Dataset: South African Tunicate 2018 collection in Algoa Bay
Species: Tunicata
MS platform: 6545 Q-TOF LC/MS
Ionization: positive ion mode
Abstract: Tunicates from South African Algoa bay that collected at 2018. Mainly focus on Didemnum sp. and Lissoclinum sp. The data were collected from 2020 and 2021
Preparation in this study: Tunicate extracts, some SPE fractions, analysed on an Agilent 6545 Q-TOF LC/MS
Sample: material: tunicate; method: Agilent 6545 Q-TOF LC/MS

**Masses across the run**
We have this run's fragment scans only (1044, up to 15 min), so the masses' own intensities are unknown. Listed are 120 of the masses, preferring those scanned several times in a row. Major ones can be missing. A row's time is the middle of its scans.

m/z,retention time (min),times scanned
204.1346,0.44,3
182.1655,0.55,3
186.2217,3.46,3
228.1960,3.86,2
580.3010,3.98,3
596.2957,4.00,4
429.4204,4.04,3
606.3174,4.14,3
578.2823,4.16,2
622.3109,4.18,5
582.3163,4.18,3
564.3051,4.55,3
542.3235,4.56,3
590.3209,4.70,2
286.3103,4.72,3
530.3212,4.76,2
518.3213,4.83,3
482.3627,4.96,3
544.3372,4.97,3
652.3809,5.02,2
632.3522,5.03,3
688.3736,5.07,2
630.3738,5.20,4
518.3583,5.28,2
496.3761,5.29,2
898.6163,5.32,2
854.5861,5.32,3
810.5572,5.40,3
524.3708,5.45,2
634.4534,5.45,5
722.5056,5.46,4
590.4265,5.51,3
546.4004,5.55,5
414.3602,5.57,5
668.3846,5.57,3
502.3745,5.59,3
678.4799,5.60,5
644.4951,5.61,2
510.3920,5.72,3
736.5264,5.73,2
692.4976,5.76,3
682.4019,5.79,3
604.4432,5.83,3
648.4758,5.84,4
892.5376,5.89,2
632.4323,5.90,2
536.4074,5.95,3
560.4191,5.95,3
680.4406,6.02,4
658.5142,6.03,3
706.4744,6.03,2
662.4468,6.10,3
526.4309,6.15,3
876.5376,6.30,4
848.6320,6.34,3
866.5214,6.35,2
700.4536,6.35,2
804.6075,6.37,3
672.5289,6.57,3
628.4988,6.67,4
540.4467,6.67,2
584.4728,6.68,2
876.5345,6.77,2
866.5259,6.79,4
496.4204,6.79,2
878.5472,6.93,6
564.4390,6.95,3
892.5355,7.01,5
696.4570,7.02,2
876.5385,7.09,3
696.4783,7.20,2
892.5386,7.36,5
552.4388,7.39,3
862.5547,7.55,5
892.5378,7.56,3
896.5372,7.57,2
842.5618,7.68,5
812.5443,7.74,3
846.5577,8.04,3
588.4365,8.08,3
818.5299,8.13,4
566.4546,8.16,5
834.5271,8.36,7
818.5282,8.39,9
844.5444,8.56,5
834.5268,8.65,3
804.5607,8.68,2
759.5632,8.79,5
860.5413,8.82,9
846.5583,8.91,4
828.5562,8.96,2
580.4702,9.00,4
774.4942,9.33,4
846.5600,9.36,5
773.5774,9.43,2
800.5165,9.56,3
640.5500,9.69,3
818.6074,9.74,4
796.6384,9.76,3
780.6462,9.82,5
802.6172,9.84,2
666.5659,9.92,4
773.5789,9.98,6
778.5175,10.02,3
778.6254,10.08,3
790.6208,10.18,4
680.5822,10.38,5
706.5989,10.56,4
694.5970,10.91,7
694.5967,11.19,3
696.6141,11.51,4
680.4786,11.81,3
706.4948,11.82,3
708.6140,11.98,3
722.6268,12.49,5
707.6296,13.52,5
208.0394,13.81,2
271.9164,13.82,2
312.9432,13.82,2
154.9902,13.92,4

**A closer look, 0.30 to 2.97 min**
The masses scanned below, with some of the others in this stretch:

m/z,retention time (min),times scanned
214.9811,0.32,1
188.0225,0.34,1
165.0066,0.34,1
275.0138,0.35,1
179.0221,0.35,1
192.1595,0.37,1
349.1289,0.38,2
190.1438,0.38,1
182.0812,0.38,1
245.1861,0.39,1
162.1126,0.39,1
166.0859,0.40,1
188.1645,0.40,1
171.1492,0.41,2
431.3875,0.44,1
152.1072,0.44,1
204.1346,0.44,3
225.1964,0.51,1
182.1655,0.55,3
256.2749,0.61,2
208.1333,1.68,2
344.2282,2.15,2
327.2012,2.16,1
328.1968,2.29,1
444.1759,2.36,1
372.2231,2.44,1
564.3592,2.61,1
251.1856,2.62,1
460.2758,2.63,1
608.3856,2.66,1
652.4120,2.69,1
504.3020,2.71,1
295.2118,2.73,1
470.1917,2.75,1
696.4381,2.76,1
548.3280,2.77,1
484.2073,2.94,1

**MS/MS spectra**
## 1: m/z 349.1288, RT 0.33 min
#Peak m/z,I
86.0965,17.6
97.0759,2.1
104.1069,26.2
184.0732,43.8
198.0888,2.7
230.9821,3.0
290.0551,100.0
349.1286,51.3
Tentatively C[N+](C)(C)CCOP(=O)([O-])OP(=O)([O-])OCC[N+](C)(C)C (C10H26N2O7P2, [M+H]+).
Candidates for C10H26N2O7P2 [M+H]+, with the chance of each: C[N+](C)(C)CCOP(=O)([O-])OP(=O)([O-])OCC[N+](C)(C)C (0.57); none of these (0.43)
Annotated peaks: m/z 349.1286 precursor; m/z 290.0551 C7H18NO7P2+ (C3H9N lost); m/z 104.1069 C5H14NO+; m/z 86.0965 C5H12N+

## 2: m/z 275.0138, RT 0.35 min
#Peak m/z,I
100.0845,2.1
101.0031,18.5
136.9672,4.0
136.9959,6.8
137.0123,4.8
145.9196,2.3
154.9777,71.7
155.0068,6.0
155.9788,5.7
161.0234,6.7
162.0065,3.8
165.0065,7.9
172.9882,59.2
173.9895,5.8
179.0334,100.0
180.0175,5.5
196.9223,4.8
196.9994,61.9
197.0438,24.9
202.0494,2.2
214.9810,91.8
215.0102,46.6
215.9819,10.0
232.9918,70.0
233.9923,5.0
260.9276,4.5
Probably not a sample metabolite as such: calcium adduct ion, CaC13H12O2Cl+.

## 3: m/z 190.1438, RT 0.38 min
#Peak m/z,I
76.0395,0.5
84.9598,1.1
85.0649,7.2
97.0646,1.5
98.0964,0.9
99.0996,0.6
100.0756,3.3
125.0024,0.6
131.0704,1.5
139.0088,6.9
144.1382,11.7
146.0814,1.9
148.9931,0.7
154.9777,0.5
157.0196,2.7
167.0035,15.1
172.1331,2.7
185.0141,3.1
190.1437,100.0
Tentative composition C9H20NO3+.

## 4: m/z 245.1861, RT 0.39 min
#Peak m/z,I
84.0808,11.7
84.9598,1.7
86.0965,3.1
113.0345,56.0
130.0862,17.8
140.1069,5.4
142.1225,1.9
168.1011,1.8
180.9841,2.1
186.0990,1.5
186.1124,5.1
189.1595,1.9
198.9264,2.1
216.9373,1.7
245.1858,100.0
Likely formula C12H25N2O3 ([M]+, ion C12H25N2O3+).
Candidates for C12H25N2O3 [M]+, with the chance of each: CCC(=O)NC(CCCC[N+](C)(C)C)C(=O)O (in silico) (0.13); none of these (0.87)
Annotated peaks: m/z 245.1858 precursor; m/z 186.1124 C9H16NO3+ (C3H9N lost); m/z 140.1069 C8H14NO+; m/z 130.0862 C6H12NO2+; m/z 113.0345 C4H5N2O2+; m/z 86.0965 C5H12N+; m/z 84.0808 C5H10N+

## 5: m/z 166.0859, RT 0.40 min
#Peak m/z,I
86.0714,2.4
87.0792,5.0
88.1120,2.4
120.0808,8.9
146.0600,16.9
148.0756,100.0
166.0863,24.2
Likely formula C9H11NO2 ([M+H]+, ion C9H12NO2+).
Annotated peaks: m/z 166.0863 precursor; m/z 148.0756 C9H10NO+ (H2O lost); m/z 120.0808 C8H10N+ (CH2O2 lost)

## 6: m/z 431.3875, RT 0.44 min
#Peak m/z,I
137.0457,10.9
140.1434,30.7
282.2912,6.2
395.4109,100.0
Mass differences fit HCl to 395.4109. Small ions: 140.1434 C9H18N+, 137.0457 C5H5N4O+.

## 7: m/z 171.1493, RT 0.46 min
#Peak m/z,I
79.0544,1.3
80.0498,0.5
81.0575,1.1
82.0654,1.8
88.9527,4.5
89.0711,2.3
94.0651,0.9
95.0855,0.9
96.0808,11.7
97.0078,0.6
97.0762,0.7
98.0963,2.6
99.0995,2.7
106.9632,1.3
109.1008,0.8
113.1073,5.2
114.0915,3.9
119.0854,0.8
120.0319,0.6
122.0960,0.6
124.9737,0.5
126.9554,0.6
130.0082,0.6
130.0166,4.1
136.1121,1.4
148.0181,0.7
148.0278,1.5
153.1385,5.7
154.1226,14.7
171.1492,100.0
Likely formula C9H18N2O ([M+H]+, ion C9H19N2O+).
Annotated peaks: m/z 171.1492 precursor; m/z 154.1226 C9H16NO+ (NH3 lost); m/z 153.1385 C9H17N2+ (H2O lost); m/z 136.1121 C9H14N+ (H2O + NH3 lost); m/z 114.0915 C6H12NO+ (C3H7N lost); m/z 113.1073 C6H13N2+ (C3H6O lost); m/z 109.1008 C8H13+ (CH6N2O lost); m/z 98.0963 C6H12N+ (C3H7NO lost); m/z 97.0762 C5H9N2+ (C4H10O lost); m/z 96.0808 C6H10N+ (C3H9NO lost); m/z 95.0855 C7H11+ (C2H8N2O lost); m/z 94.0651 C6H8N+; m/z 89.0711 C3H9N2O+ (C6H10 lost); m/z 82.0654 C5H8N+ (C4H11NO lost); m/z 79.0544 C6H7+

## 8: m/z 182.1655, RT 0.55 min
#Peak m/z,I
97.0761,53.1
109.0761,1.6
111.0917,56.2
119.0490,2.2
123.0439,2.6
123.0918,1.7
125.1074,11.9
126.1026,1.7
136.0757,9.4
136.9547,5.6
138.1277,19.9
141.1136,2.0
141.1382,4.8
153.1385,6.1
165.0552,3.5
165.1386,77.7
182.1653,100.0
Likely formula C10H19N3 ([M+H]+, ion C10H20N3+).
Annotated peaks: m/z 182.1653 precursor; m/z 165.1386 C10H17N2+ (NH3 lost); m/z 153.1385 C9H17N2+ (CH3N lost); m/z 141.1382 C8H17N2+ (C2H3N lost); m/z 138.1277 C9H16N+ (CH4N2 lost); m/z 125.1074 C7H13N2+ (C3H7N lost); m/z 111.0917 C6H11N2+ (C4H9N lost); m/z 97.0761 C5H9N2+ (C5H11N lost)

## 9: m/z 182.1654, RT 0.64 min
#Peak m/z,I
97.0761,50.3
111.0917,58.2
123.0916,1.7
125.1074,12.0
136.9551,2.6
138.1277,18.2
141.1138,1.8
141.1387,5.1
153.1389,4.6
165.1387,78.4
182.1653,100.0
Likely formula C10H19N3 ([M+H]+, ion C10H20N3+).
Annotated peaks: m/z 182.1653 precursor; m/z 165.1387 C10H17N2+ (NH3 lost); m/z 153.1389 C9H17N2+ (CH3N lost); m/z 141.1387 C8H17N2+ (C2H3N lost); m/z 138.1277 C9H16N+ (CH4N2 lost); m/z 125.1074 C7H13N2+ (C3H7N lost); m/z 111.0917 C6H11N2+ (C4H9N lost); m/z 97.0761 C5H9N2+ (C5H11N lost)

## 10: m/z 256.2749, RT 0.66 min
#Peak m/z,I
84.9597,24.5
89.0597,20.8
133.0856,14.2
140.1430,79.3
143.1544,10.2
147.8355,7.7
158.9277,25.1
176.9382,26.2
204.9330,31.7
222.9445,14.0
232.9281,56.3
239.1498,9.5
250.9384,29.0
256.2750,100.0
Ion formula C15H34N3+; adduct and structure open. This scan alone may not settle the call. Some main peaks are unassigned, so the spectrum may be mixed.

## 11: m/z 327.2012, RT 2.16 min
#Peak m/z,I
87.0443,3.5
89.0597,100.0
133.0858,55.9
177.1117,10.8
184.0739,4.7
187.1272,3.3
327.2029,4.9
[M+H]+ of C14H30O8: heptaethylene glycol, OCCOCCOCCOCCOCCOCCOCCO. Likely class: Organooxygen compounds.
Candidates for C14H30O8 [M+H]+, with the chance of each: heptaethylene glycol, OCCOCCOCCOCCOCCOCCOCCO (0.97); none of these (0.03)
Annotated peaks: m/z 327.2029 precursor; m/z 177.1117 C8H17O4+; m/z 133.0858 C6H13O3+; m/z 89.0597 C4H9O2+

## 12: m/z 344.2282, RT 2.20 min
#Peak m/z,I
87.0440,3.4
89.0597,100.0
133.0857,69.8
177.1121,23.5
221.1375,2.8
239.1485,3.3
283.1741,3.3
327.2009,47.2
Comes out with scan 11, and the two masses fit one molecule, C14H30O8, as [M+H]+ there and [M+NH4]+ here. [M+NH4]+ of C14H30O8: heptaethylene glycol, OCCOCCOCCOCCOCCOCCOCCO. Likely class: Organooxygen compounds.
Candidates for C14H30O8 [M+NH4]+, with the chance of each: heptaethylene glycol, OCCOCCOCCOCCOCCOCCOCCO (0.96); none of these (0.04)
Annotated peaks: m/z 327.2009 C14H31O8+ (NH3 lost); m/z 177.1121 C8H17O4+; m/z 133.0857 C6H13O3+; m/z 89.0597 C4H9O2+

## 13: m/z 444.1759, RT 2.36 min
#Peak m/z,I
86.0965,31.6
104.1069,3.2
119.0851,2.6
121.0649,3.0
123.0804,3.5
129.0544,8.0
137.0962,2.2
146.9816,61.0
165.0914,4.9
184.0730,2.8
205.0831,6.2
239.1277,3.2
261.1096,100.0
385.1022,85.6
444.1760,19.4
Mass differences fit C3H9N to 385.1022. Small ions: 129.0544 C6H9O3+, 86.0965 C5H12N+. Tentative formulas, best first: C18H32NNaO8P+ 0.25.

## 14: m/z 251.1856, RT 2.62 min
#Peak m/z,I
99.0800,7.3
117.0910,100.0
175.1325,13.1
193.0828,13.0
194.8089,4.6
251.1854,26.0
Tentatively Tetrapropylene glycol, CC(O)COC(C)COC(C)COC(C)CO (C12H26O5, [M+H]+). Likely class: Organooxygen compounds.
Candidates for C12H26O5 [M+H]+, with the chance of each: Tetrapropylene glycol, CC(O)COC(C)COC(C)COC(C)CO (0.55); CC(O)COC(C)COCC(C)OCC(C)O (0.14); CCCOCC(O)COC(C)COC(C)CO (0.03); none of these (0.28)
Annotated peaks: m/z 251.1854 precursor; m/z 175.1325 C9H19O3+ (C3H8O2 lost); m/z 117.0910 C6H13O2+; m/z 99.0800 C6H11O+

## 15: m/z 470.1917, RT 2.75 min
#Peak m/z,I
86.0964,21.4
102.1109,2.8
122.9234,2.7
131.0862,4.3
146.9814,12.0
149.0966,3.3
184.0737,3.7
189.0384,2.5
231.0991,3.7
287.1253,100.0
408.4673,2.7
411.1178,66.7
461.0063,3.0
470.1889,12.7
Mass differences fit C3H9N to 411.1178. Small ions: 86.0964 C5H12N+.

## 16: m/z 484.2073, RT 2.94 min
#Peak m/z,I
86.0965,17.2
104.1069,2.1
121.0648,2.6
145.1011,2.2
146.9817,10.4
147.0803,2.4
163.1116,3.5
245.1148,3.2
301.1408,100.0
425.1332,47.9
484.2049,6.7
Mass differences fit C3H9N to 425.1332. Small ions: 86.0965 C5H12N+. Tentative formulas, best first: C21H36NNaO8P+ 0.33.

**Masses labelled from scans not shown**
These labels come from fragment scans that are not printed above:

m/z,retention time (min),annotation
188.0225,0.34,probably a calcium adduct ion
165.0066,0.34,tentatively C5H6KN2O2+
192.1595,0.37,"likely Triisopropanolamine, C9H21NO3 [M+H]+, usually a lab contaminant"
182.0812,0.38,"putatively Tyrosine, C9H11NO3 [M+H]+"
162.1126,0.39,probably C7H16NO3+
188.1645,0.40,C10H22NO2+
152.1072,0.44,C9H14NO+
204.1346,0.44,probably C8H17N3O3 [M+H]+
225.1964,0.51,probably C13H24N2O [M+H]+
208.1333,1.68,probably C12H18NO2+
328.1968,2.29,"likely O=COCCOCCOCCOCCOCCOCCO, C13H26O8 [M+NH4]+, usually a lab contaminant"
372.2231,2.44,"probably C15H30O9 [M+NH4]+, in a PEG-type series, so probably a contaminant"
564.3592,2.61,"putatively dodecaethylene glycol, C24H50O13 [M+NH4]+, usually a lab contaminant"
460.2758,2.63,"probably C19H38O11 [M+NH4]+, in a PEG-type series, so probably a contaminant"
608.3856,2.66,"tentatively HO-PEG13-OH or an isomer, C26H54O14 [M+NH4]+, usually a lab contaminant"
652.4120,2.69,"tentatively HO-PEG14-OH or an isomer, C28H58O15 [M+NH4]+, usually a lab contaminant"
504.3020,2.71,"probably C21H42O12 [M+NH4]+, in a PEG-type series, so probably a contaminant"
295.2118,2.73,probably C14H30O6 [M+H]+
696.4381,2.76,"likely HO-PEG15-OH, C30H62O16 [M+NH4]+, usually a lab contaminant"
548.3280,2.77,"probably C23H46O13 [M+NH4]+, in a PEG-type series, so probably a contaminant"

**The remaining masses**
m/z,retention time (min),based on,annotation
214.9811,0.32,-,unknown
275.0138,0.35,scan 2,probably a calcium adduct ion
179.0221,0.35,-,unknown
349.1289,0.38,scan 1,"tentatively C[N+](C)(C)CCOP(=O)([O-])OP(=O)([O-])OCC[N+](C)(C)C, C10H26N2O7P2 [M+H]+"
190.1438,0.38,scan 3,tentatively C9H20NO3+
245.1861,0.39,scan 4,probably C12H25N2O3 [M]+
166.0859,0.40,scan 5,probably C9H11NO2 [M+H]+
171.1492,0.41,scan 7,probably C9H18N2O [M+H]+
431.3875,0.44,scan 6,unknown
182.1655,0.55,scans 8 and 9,probably C10H19N3 [M+H]+
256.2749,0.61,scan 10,probably C15H34N3+ (the spectrum may be mixed)
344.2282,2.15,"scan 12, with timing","probably [M+NH4]+ of the molecule that gives 327.2012 (heptaethylene glycol), usually a lab contaminant"
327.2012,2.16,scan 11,"heptaethylene glycol, C14H30O8 [M+H]+, usually a lab contaminant"
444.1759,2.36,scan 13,unknown
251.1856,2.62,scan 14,"tentatively Tetrapropylene glycol, C12H26O5 [M+H]+, usually a lab contaminant"
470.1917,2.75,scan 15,unknown
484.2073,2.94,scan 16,unknown

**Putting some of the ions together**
- At 2.16 min, 2 masses probably come from one molecule, heptaethylene glycol (C14H30O8), usually a lab contaminant: 327.2012 [M+H]+ and 344.2282 [M+NH4]+.